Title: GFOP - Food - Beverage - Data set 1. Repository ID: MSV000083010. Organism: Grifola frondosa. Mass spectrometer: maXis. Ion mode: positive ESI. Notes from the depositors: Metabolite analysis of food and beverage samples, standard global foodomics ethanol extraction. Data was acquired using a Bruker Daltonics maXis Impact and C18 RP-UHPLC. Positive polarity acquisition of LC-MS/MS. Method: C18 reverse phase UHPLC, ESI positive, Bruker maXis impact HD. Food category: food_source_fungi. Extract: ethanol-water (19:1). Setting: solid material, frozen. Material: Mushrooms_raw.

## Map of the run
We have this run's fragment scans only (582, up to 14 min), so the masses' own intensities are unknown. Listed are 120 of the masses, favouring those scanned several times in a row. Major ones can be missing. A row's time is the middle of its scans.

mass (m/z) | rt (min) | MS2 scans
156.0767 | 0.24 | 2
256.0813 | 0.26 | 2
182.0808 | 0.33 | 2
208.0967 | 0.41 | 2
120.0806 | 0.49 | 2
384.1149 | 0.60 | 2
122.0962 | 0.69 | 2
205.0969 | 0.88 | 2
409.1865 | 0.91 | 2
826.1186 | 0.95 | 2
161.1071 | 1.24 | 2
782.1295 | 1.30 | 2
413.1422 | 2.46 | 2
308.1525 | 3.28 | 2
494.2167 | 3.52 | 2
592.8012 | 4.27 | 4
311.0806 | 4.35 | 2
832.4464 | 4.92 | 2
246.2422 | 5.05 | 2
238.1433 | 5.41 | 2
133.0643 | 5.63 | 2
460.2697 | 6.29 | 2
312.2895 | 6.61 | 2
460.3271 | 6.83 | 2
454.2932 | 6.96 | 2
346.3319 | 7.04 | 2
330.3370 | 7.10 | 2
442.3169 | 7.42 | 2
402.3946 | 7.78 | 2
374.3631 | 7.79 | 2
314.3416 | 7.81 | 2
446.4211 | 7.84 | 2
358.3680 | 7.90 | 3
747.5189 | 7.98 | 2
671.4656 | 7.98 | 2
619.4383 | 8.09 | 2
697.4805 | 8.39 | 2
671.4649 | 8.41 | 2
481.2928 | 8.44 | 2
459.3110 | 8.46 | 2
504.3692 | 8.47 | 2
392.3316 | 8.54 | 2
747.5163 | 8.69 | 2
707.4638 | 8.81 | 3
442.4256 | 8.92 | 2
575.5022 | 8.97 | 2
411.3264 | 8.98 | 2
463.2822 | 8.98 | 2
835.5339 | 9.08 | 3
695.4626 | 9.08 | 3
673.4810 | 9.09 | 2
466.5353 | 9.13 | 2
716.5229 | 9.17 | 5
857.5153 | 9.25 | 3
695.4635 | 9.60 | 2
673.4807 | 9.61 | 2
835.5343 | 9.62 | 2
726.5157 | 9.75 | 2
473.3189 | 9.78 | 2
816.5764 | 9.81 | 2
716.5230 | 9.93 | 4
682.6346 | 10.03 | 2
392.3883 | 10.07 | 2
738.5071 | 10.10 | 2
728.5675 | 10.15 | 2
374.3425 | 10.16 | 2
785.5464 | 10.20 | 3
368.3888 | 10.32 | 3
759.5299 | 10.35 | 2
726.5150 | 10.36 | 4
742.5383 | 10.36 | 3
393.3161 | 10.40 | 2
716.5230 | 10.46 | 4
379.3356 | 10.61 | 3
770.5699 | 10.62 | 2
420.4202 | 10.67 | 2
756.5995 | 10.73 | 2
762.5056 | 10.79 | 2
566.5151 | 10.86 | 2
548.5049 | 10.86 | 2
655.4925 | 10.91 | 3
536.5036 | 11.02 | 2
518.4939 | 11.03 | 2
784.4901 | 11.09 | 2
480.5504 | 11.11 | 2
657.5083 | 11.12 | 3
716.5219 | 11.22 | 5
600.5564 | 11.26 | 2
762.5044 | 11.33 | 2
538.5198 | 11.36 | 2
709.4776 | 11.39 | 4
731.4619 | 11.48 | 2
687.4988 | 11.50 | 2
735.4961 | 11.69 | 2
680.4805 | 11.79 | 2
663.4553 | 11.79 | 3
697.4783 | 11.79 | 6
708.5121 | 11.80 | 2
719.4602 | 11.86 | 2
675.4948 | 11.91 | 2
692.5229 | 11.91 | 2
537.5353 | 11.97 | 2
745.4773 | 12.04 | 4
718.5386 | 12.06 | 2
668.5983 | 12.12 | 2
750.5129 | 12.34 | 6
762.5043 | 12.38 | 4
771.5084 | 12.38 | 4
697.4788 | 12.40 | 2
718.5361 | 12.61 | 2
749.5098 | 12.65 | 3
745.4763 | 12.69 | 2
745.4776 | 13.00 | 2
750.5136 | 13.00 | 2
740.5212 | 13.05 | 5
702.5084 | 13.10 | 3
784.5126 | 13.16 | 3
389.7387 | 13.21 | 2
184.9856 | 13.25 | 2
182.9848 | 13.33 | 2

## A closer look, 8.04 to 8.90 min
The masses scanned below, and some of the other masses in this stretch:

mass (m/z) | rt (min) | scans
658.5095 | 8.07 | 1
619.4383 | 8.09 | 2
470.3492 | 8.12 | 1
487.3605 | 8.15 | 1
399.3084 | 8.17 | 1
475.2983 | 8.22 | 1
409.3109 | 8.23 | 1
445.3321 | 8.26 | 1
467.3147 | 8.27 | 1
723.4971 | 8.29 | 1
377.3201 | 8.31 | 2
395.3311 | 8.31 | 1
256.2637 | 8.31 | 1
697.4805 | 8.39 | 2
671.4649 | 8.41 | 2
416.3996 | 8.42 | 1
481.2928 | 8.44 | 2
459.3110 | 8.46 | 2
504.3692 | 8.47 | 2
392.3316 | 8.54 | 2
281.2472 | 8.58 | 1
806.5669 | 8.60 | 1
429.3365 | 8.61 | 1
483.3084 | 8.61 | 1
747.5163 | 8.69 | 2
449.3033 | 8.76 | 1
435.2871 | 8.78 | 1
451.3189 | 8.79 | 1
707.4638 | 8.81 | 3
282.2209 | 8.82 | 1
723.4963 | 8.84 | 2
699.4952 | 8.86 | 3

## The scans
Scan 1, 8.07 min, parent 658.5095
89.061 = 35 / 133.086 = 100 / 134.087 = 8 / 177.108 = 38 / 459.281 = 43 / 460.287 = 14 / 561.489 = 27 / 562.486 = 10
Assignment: C33H72NO11+; most likely C33H68O11 as [M+NH4]+. No structure assigned. Confidence 0.70. Class: Organooxygen compounds. A better scan would help confirm this.
Candidates for C33H68O11 [M+NH4]+, with the chance of each:
  CCCCCCCCCCCC(C)OCCOCCOCCOCCOCCOCCOCCOCCOCCOCCO, p=13%
  C13-Alcohol-10-ethoxylate, CCCCCCCCCCCCCOCCOCCOCCOCCOCCOCCOCCOCCOCCOCCO, p=8%
  none of these, p=79%

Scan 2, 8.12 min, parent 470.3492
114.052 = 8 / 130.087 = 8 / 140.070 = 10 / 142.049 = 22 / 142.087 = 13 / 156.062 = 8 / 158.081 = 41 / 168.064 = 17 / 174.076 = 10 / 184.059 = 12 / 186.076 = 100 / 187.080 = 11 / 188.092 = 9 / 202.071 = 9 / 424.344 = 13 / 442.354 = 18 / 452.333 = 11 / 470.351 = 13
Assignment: Mass differences fit CO to 442.354, CH2O2 to 424.344. Assigned product ions: 186.076 C8H12NO4+, 158.081 C7H12NO3+. Best ion formula, uncertain: C26H48NO6+. Confidence 0.80.

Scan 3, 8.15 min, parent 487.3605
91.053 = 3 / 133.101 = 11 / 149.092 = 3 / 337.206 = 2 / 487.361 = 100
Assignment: C25H52NaO7+; most likely C25H52O7 as [M+Na]+. No structure assigned. This ion alone may not settle the call. Confidence 0.78.

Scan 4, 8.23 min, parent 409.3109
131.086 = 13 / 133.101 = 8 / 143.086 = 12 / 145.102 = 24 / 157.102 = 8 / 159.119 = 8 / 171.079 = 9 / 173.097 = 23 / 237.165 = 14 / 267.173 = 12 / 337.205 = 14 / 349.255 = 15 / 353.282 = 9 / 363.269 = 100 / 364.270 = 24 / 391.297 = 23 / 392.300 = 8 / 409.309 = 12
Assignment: Fragment formulas: 391.297 C28H39O+, 363.269 C26H35O+, 173.097 C12H13O+, 145.102 C11H13+. Level 4: C28H41O2+.

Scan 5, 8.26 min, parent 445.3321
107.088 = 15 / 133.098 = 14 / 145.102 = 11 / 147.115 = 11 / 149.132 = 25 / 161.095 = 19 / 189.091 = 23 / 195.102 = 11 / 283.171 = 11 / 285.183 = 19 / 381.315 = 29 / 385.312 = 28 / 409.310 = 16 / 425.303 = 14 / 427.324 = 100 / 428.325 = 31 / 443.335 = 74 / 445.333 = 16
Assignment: Mass differences fit 2 H2O to 409.310, C2H4O2 to 385.312, CH2O2 + H2O to 381.315. Low-mass fragments fit 149.132 C11H17+, 145.102 C11H13+.

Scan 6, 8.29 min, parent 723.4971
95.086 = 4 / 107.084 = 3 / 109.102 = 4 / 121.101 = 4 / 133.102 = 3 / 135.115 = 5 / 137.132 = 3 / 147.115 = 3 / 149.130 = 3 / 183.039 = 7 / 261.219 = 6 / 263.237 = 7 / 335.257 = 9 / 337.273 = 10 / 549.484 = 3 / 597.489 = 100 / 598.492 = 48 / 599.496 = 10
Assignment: Assigned ions: 337.273 C21H37O3+, 335.257 C21H35O3+, 263.237 C18H31O+, 95.086 C7H11+. C41H72O8P+; most likely C41H71O8P as [M+H]+. No structure assigned. Confidence 0.99.

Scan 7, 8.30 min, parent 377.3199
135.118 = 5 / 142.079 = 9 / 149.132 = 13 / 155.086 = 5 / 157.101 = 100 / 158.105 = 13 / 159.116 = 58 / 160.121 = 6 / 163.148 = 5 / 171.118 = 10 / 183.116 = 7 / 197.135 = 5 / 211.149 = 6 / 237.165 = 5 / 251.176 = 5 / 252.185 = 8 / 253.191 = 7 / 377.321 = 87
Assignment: Assigned product ions: 159.116 C12H15+, 157.101 C12H13+, 149.132 C11H17+. Best ion formula, uncertain: C28H41+. Confidence 0.75.

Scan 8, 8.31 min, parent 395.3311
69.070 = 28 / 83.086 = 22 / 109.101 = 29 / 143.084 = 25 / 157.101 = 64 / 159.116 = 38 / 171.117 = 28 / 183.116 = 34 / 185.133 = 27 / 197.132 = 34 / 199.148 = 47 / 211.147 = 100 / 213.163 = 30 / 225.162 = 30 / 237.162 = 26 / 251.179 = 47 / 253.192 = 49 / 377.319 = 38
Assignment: Fragments: 251.179 C19H23+, 211.147 C16H19+, 199.148 C15H19+, 157.101 C12H13+. Ion formula C28H43O+; adduct and structure open. Confidence 1.00.
Candidates, with the chance of each:
  Cerevisterol, CC(C)C(C)C=CC(C)C1CCC2C3=CC(O)C4(O)CC(O)CCC4(C)C3CCC21C as [M+H-2H2O]+, p=31%
  ergosta-5,7,22,24(28)-tetraen-3beta-ol, C=C(C=CC(C)C1CCC2C3=CC=C4CC(O)CCC4(C)C3CCC21C)C(C)C as [M+H]+, p=14%
  2beta,3beta,12alpha-trihydroxyergosta-7,22-diene, CC(C)C(C)C=CC(C)C1CCC2C3=CCC4CC(O)C(O)CC4(C)C3CC(O)C21C as [M+H-2H2O]+, p=6%
  none of these, p=49%

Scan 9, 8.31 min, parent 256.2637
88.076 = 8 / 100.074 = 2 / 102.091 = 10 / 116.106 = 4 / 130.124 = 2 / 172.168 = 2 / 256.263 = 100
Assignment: C16H34NO+; most likely C16H33NO as [M+H]+. No structure assigned. A better scan would help confirm this. Confidence 0.84.
Candidates for C16H33NO [M+H]+, with the chance of each:
  amylamine-C11:0, CCCCCCCCCCC(=O)NCCCCC, p=15%
  Palmitamide, CCCCCCCCCCCCCCCC(N)=O, p=7%
  none of these, p=78%

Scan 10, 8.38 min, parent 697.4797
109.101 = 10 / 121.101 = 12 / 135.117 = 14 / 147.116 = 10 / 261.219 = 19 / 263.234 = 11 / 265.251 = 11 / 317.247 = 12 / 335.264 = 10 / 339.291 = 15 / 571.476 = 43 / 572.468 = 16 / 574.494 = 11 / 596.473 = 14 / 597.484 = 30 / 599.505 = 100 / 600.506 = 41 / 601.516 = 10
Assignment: Mass differences fit H3PO4 to 599.505. Fragments: 599.505 C39H67O4+, 597.484 C39H65O4+, 339.291 C21H39O3+. C39H70O8P+; most likely C39H69O8P as [M+H]+. No structure assigned. Confidence 0.84.

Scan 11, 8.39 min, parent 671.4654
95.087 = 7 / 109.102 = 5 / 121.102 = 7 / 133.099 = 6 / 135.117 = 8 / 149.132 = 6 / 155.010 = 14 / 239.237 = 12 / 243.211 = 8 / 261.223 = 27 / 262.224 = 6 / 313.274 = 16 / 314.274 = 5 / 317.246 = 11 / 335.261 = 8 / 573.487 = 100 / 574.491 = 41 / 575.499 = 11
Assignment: Fragment formulas: 573.487 C37H65O4+, 313.274 C19H37O3+, 261.223 C18H29O+. C37H68O8P+; most likely C37H67O8P as [M+H]+. No structure assigned. Confidence 0.97.

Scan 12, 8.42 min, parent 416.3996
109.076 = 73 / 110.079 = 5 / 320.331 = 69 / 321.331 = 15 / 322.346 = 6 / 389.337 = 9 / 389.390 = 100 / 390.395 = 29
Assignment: Mass differences fit HCN to 389.390. Low-mass fragments fit 109.076 C6H9N2+. Tentative formulas, best first: C27H50N3+, score 0.70.

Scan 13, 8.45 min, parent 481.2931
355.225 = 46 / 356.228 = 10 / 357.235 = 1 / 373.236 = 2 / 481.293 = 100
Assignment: C28H42NaO5+; most likely C28H42O5 as [M+Na]+. No structure assigned. Confidence 0.79.

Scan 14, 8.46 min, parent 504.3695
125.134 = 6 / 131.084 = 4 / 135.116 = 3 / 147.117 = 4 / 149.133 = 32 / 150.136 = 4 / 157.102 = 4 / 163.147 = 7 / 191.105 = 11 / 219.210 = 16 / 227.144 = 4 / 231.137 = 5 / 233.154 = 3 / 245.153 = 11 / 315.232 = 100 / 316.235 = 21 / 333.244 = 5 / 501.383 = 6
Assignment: Peaks explained: 315.232 C21H31O2+, 149.133 C11H17+. C30H50NO5+; most likely C30H46O5 as [M+NH4]+. No structure assigned. Confidence 0.86.

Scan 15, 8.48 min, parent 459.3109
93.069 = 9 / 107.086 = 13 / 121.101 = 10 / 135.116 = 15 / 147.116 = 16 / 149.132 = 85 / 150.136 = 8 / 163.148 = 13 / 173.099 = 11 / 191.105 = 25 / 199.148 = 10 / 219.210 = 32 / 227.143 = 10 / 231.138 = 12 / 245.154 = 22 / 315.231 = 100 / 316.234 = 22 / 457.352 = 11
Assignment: Comes out with scan 13, and together they fit one molecule, C28H42O5, as [M+Na]+ there and [M+H]+ here. So this ion is probably C28H43O5+.
Candidates for C28H42O5 [M+H]+, with the chance of each:
  Chaxine B, CC(C)C(C)C=CC(C)C1CCC2C(=CC(=O)OC3(C)CCC(O)CC3=O)C(=O)CCC21C, p=19%
  none of these, p=81%

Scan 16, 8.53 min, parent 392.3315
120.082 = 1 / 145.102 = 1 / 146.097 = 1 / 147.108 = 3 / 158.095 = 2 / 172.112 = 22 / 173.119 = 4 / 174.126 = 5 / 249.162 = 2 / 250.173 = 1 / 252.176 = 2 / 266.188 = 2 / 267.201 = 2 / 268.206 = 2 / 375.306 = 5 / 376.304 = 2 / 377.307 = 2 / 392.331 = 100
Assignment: Mass differences fit NH3 to 375.306. Low-mass fragments fit 172.112 C12H14N+, 146.097 C10H12N+, 145.102 C11H13+. Tentative formulas, best first: C28H42N+, score 0.72.

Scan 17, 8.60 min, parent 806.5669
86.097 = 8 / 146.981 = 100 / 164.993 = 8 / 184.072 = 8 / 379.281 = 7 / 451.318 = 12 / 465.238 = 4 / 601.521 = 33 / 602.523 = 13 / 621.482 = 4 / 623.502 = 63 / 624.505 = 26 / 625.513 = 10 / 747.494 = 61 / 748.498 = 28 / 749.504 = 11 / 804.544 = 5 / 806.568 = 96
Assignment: Mass differences fit C3H9N to 747.494. Assigned product ions: 747.494 C41H73NaO8P+, 601.521 C39H69O4+, 146.981 C2H5NaO4P+. Best ion formula, uncertain: C44H82NNaO8P+. Confidence 0.74.

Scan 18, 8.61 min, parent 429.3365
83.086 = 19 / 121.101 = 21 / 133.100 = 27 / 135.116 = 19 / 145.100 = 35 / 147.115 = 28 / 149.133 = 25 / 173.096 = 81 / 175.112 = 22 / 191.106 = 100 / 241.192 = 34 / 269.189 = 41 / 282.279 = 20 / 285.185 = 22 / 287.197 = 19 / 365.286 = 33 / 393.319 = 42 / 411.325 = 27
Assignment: Mass differences fit H2O to 411.325. Assigned ions: 365.286 C26H37O+, 269.189 C19H25O+, 191.106 C12H15O2+, 173.096 C12H13O+. C28H45O3+; most likely C28H44O3 as [M+H]+. No structure assigned. Confidence 0.72.
Candidates for C28H44O3 [M+H]+, with the chance of each:
  Ergosterol peroxide, CC(C)C(C)C=CC(C)C1CCC2C1(C)CCC1C23C=CC2(CC(O)CCC12C)OO3, p=24%
  3beta,5alpha-dihydroxyergosta-7,22-dien-6-one, CC(C)C(C)C=CC(C)C1CCC2C3=CC(=O)C4(O)CC(O)CCC4(C)C3CCC21C, p=22%
  Ananstrep C, CC(C)C(C)C=CC(C)C1CCC2C3=C(CCC21C)C1(C)CCC(O)CC12OC2C3O, p=7%
  none of these, p=47%

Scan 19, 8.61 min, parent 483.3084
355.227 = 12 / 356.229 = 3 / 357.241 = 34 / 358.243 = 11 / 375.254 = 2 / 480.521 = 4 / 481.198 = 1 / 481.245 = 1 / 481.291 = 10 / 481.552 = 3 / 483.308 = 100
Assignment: Fragment formulas: 375.254 C23H35O4+, 355.227 C23H31O3+. Best ion formula, uncertain: C28H44NaO5+. Confidence 0.66.
Candidates for C28H44O5 [M+Na]+, with the chance of each:
  Chaxine D, CC(C)C(C)CCC(C)C1CCC2C(=CC(=O)OC3(C)CCC(O)CC3=O)C(=O)CCC21C, p=23%
  none of these, p=77%

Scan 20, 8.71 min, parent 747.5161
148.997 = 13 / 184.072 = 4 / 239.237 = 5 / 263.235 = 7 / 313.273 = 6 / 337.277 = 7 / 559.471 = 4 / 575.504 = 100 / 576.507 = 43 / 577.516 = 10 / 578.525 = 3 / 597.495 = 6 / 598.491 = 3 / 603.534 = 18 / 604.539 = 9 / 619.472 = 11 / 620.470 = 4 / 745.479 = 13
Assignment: C40H76O10P+; most likely C40H75O10P as [M+H]+. No structure assigned. A better scan would help confirm this. Confidence 0.88.

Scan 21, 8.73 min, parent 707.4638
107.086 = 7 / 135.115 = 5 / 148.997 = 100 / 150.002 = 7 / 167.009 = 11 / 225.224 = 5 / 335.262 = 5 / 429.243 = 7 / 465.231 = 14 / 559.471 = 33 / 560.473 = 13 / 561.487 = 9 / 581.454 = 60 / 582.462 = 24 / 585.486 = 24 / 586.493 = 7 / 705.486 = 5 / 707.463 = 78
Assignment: Assigned ions: 585.486 C36H66NaO4+, 148.997 C2H7NaO4P+, 107.086 C8H11+. C38H69NaO8P+; most likely C38H69O8P as [M+Na]+. No structure assigned. Confidence 0.98.

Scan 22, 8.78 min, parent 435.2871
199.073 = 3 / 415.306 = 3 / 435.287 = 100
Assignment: Ion formula C27H40NaO3+; adduct and structure open. This ion alone may not settle the call. Confidence 0.96.

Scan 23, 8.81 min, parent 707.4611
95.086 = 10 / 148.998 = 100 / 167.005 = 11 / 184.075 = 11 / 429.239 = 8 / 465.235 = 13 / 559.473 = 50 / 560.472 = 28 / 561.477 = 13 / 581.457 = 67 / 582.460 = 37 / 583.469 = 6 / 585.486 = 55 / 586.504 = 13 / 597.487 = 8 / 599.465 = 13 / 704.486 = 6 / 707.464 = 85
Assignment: Assigned ions: 585.486 C36H66NaO4+, 148.998 C2H7NaO4P+. C38H69NaO8P+; most likely C38H69O8P as [M+Na]+. No structure assigned. Confidence 0.97.

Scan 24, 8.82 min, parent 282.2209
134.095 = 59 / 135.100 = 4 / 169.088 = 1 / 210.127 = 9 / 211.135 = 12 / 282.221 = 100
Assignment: Fragments: 210.127 C15H16N+, 134.095 C9H12N+. Tentatively N-phenyl-4-(2,4,4-trimethylpentan-2-yl)aniline, CC(C)(C)CC(C)(C)c1ccc(Nc2ccccc2)cc1 (C20H27N, [M+H]+). Confidence 0.58.
Candidates for C20H27N [M+H]+, with the chance of each:
  N-phenyl-4-(2,4,4-trimethylpentan-2-yl)aniline, CC(C)(C)CC(C)(C)c1ccc(Nc2ccccc2)cc1, p=58%
  DBDPA, CC(C)(C)c1ccc(Nc2ccc(C(C)(C)C)cc2)cc1, p=10%
  4-(2-methylheptan-2-yl)-N-phenylaniline, CCCCCC(C)(C)c1ccc(Nc2ccccc2)cc1, p=6%
  none of these, p=26%

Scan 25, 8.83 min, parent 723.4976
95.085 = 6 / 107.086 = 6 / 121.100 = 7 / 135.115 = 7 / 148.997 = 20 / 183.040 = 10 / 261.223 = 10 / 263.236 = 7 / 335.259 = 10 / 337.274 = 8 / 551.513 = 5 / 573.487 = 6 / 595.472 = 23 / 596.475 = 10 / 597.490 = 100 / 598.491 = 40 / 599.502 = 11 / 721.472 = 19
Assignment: Peaks explained: 599.502 C39H67O4+, 597.490 C39H65O4+, 337.274 C21H37O3+, 335.259 C21H35O3+, 263.236 C18H31O+, 183.040 C5H12O5P+. C41H72O8P+; most likely C41H71O8P as [M+H]+. No structure assigned. Confidence 0.97.

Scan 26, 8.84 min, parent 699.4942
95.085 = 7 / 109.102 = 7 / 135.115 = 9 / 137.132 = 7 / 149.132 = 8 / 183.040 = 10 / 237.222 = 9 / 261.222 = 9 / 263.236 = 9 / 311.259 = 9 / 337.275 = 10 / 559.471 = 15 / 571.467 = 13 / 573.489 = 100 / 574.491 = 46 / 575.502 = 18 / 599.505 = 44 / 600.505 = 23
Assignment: Peaks explained: 599.505 C39H67O4+, 573.489 C37H65O4+. C39H72O8P+; most likely C39H71O8P as [M+H]+. No structure assigned. Confidence 0.94. Class: Glycerophospholipids.

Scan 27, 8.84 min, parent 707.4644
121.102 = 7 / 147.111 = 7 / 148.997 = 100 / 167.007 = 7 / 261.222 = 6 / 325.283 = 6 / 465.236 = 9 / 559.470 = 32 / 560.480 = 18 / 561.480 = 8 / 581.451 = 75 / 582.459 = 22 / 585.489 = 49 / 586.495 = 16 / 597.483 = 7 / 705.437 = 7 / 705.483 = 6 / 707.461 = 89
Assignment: Fragment formulas: 465.236 C23H39NaO6P+, 148.997 C2H7NaO4P+. C38H69NaO8P+; most likely C38H69O8P as [M+Na]+. No structure assigned. Confidence 0.97. Class: Glycerophospholipids.

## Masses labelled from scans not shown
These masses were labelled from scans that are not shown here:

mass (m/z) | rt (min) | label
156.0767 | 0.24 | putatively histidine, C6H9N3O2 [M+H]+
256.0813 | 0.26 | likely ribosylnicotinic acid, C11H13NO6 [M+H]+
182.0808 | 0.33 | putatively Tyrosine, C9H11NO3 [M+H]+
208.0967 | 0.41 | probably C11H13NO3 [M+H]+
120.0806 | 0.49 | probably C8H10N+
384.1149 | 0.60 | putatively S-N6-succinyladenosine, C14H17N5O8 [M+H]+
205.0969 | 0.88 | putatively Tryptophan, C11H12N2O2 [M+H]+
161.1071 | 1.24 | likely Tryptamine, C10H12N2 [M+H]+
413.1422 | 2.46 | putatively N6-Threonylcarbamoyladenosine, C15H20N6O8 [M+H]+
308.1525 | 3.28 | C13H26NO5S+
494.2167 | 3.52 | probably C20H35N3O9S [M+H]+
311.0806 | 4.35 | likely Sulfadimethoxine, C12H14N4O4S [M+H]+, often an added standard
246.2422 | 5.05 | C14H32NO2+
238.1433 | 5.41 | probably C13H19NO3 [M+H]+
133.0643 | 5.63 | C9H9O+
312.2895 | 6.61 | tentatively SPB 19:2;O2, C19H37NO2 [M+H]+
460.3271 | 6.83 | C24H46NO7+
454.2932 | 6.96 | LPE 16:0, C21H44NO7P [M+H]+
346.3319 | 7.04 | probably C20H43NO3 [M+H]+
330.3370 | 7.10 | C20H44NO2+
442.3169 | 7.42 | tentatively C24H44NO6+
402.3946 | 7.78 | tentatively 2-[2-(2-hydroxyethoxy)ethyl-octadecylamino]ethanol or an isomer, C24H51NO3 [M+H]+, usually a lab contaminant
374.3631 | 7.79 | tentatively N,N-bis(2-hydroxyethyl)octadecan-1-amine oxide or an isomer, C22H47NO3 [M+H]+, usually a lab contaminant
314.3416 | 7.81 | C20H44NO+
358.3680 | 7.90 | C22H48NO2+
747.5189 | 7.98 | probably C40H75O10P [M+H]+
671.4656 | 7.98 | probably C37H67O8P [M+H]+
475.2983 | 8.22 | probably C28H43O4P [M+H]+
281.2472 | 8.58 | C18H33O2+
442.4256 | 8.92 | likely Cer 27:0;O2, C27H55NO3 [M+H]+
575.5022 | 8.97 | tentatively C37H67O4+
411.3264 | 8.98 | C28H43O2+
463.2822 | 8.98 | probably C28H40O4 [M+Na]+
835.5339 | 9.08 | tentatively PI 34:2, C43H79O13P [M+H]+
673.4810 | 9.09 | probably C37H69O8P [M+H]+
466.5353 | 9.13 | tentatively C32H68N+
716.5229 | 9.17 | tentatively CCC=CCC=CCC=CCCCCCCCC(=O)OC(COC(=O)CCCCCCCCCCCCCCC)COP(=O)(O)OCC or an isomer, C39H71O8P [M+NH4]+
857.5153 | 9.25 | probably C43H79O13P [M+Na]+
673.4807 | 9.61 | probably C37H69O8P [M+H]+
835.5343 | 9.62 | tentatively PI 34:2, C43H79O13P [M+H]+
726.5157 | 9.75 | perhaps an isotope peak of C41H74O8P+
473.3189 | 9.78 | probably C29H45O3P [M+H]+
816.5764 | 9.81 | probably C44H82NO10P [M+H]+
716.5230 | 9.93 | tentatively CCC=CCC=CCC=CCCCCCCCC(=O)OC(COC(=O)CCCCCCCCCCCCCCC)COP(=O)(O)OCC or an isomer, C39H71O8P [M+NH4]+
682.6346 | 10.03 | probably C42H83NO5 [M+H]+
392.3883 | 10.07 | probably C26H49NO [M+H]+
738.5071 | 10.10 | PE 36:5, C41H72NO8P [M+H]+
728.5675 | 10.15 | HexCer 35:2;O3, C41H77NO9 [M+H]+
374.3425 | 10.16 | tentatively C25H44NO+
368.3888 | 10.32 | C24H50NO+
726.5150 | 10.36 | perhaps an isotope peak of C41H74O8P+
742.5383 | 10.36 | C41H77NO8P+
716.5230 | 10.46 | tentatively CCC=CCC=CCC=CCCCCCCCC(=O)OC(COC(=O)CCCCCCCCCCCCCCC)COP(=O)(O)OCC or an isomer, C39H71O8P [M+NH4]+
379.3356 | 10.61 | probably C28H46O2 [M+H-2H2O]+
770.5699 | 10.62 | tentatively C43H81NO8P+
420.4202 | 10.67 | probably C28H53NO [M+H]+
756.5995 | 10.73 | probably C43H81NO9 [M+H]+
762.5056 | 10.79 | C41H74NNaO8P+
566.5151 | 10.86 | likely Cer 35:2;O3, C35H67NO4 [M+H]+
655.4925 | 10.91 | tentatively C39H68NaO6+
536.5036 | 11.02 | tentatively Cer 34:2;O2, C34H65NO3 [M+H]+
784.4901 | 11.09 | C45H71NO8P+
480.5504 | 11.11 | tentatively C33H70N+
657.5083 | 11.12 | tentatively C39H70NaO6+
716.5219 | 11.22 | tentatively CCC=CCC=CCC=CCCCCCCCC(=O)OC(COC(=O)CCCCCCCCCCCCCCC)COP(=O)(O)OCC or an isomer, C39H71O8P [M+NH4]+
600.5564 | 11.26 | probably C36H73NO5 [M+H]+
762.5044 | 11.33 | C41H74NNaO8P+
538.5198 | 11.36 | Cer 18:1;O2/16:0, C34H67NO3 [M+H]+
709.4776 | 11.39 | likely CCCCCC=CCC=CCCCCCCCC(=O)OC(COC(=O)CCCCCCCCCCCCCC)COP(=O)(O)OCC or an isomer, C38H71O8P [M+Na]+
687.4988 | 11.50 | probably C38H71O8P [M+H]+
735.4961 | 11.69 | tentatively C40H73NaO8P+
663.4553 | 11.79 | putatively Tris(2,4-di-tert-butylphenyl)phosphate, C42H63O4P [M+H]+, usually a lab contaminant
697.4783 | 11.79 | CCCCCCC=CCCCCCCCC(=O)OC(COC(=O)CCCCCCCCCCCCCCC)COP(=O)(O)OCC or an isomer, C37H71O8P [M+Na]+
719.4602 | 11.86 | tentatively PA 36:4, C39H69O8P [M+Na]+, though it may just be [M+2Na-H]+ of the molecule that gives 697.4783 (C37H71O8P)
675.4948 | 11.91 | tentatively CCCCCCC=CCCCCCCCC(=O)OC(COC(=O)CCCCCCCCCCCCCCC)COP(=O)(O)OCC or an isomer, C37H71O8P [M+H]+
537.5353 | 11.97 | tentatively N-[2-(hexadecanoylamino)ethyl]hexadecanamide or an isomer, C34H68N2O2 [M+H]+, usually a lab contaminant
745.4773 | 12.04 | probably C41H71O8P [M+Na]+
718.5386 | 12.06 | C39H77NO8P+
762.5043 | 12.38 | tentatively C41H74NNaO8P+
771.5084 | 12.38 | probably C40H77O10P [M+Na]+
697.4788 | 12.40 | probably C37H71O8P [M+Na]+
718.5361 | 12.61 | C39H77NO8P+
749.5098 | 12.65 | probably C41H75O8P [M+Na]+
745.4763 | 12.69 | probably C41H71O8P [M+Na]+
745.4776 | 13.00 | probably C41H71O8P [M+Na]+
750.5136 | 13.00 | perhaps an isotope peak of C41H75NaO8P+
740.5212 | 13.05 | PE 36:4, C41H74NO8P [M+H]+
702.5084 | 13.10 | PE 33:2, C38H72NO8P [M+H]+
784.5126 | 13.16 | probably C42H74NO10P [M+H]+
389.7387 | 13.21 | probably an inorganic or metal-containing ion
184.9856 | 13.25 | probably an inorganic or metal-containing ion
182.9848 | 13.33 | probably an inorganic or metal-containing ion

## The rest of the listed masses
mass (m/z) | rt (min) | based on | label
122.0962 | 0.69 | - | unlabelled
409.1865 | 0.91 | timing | probably [2M+H]+ of the molecule that gives 205.0969 (putatively Tryptophan)
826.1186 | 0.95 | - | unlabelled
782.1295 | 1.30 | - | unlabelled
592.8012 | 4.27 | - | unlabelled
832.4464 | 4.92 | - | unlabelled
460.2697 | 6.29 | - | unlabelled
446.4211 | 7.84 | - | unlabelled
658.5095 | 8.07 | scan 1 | probably C33H68O11 [M+NH4]+
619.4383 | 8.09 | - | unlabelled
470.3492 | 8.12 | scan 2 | tentatively C26H48NO6+
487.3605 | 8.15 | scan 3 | probably C25H52O7 [M+Na]+
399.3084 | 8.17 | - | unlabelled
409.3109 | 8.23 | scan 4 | C28H41O2+
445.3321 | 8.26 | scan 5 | unlabelled
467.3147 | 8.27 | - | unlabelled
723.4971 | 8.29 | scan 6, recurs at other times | probably C41H71O8P [M+H]+ (perhaps background, or a peak's tail)
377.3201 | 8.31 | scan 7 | tentatively C28H41+
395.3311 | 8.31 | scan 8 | C28H43O+
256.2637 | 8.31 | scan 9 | probably C16H33NO [M+H]+
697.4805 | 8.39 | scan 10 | probably C39H69O8P [M+H]+
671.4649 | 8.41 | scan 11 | probably C37H67O8P [M+H]+
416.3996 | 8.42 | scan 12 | unlabelled
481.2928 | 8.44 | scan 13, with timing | probably [M+Na]+ of the molecule that gives 459.3110 (C28H42O5)
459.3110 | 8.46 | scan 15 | probably C28H42O5 [M+H]+
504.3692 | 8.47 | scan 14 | probably C30H46O5 [M+NH4]+
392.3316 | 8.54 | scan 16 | unlabelled
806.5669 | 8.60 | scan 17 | tentatively C44H82NNaO8P+
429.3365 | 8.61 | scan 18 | probably C28H44O3 [M+H]+
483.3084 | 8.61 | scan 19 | tentatively C28H44NaO5+
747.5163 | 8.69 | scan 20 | probably C40H75O10P [M+H]+
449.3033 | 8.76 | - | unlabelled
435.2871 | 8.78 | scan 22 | probably C27H40NaO3+
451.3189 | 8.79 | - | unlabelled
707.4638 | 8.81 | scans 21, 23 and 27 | probably C38H69O8P [M+Na]+
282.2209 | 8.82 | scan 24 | tentatively N-phenyl-4-(2,4,4-trimethylpentan-2-yl)aniline, C20H27N [M+H]+, usually a lab contaminant
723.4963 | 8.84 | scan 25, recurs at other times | probably C41H71O8P [M+H]+ (perhaps background, or a peak's tail)
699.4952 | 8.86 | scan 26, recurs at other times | probably C39H71O8P [M+H]+ (perhaps background, or a peak's tail)
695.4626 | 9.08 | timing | probably [M+Na]+ of the molecule that gives 673.4810 (C37H69O8P)
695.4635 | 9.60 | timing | probably [M+Na]+ of the molecule that gives 673.4807 (C37H69O8P)
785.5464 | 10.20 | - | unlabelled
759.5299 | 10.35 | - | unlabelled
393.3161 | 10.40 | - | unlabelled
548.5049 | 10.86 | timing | probably [M+H-H2O]+ of the molecule that gives 566.5151 (likely Cer 35:2;O3)
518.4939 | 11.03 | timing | probably [M+H-H2O]+ of the molecule that gives 536.5036 (tentatively Cer 34:2;O2)
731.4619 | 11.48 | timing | probably [M+2Na-H]+ of the molecule that gives 687.4988 (C38H71O8P)
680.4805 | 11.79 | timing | probably [M+NH4]+ of the molecule that gives 663.4553 (putatively Tris(2,4-di-tert-butylphenyl)phosphate), usually a lab contaminant
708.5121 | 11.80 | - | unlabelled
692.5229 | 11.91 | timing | probably [M+NH4]+ of the molecule that gives 675.4948 (C37H71O8P)
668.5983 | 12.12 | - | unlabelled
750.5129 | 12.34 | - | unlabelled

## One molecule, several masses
- At 0.88 min, 2 masses probably come from one molecule, putatively Tryptophan (C11H12N2O2): 205.0969 [M+H]+ and 409.1865 [2M+H]+.
- At 8.46 min, 2 masses probably come from one molecule, C28H42O5: 459.3110 [M+H]+ and 481.2928 [M+Na]+.
- At 9.09 min, 2 masses probably come from one molecule, C37H69O8P: 673.4810 [M+H]+ and 695.4626 [M+Na]+.
- At 9.61 min, 2 masses probably come from one molecule, C37H69O8P: 673.4807 [M+H]+ and 695.4635 [M+Na]+.
- At 10.86 min, 2 masses probably come from one molecule, likely Cer 35:2;O3 (C35H67NO4): 566.5151 [M+H]+ and 548.5049 [M+H-H2O]+.
- At 11.02 min, 2 masses probably come from one molecule, tentatively Cer 34:2;O2 (C34H65NO3): 536.5036 [M+H]+ and 518.4939 [M+H-H2O]+.
- At 11.50 min, 2 masses probably come from one molecule, C38H71O8P: 687.4988 [M+H]+ and 731.4619 [M+2Na-H]+.
- At 11.79 min, 2 masses probably come from one molecule, putatively Tris(2,4-di-tert-butylphenyl)phosphate (C42H63O4P), usually a lab contaminant: 663.4553 [M+H]+ and 680.4805 [M+NH4]+.
- At 11.91 min, 2 masses probably come from one molecule, tentatively CCCCCCC=CCCCCCCCC(=O)OC(COC(=O)CCCCCCCCCCCCCCC)COP(=O)(O)OCC or an isomer (C37H71O8P): 675.4948 [M+H]+ and 692.5229 [M+NH4]+.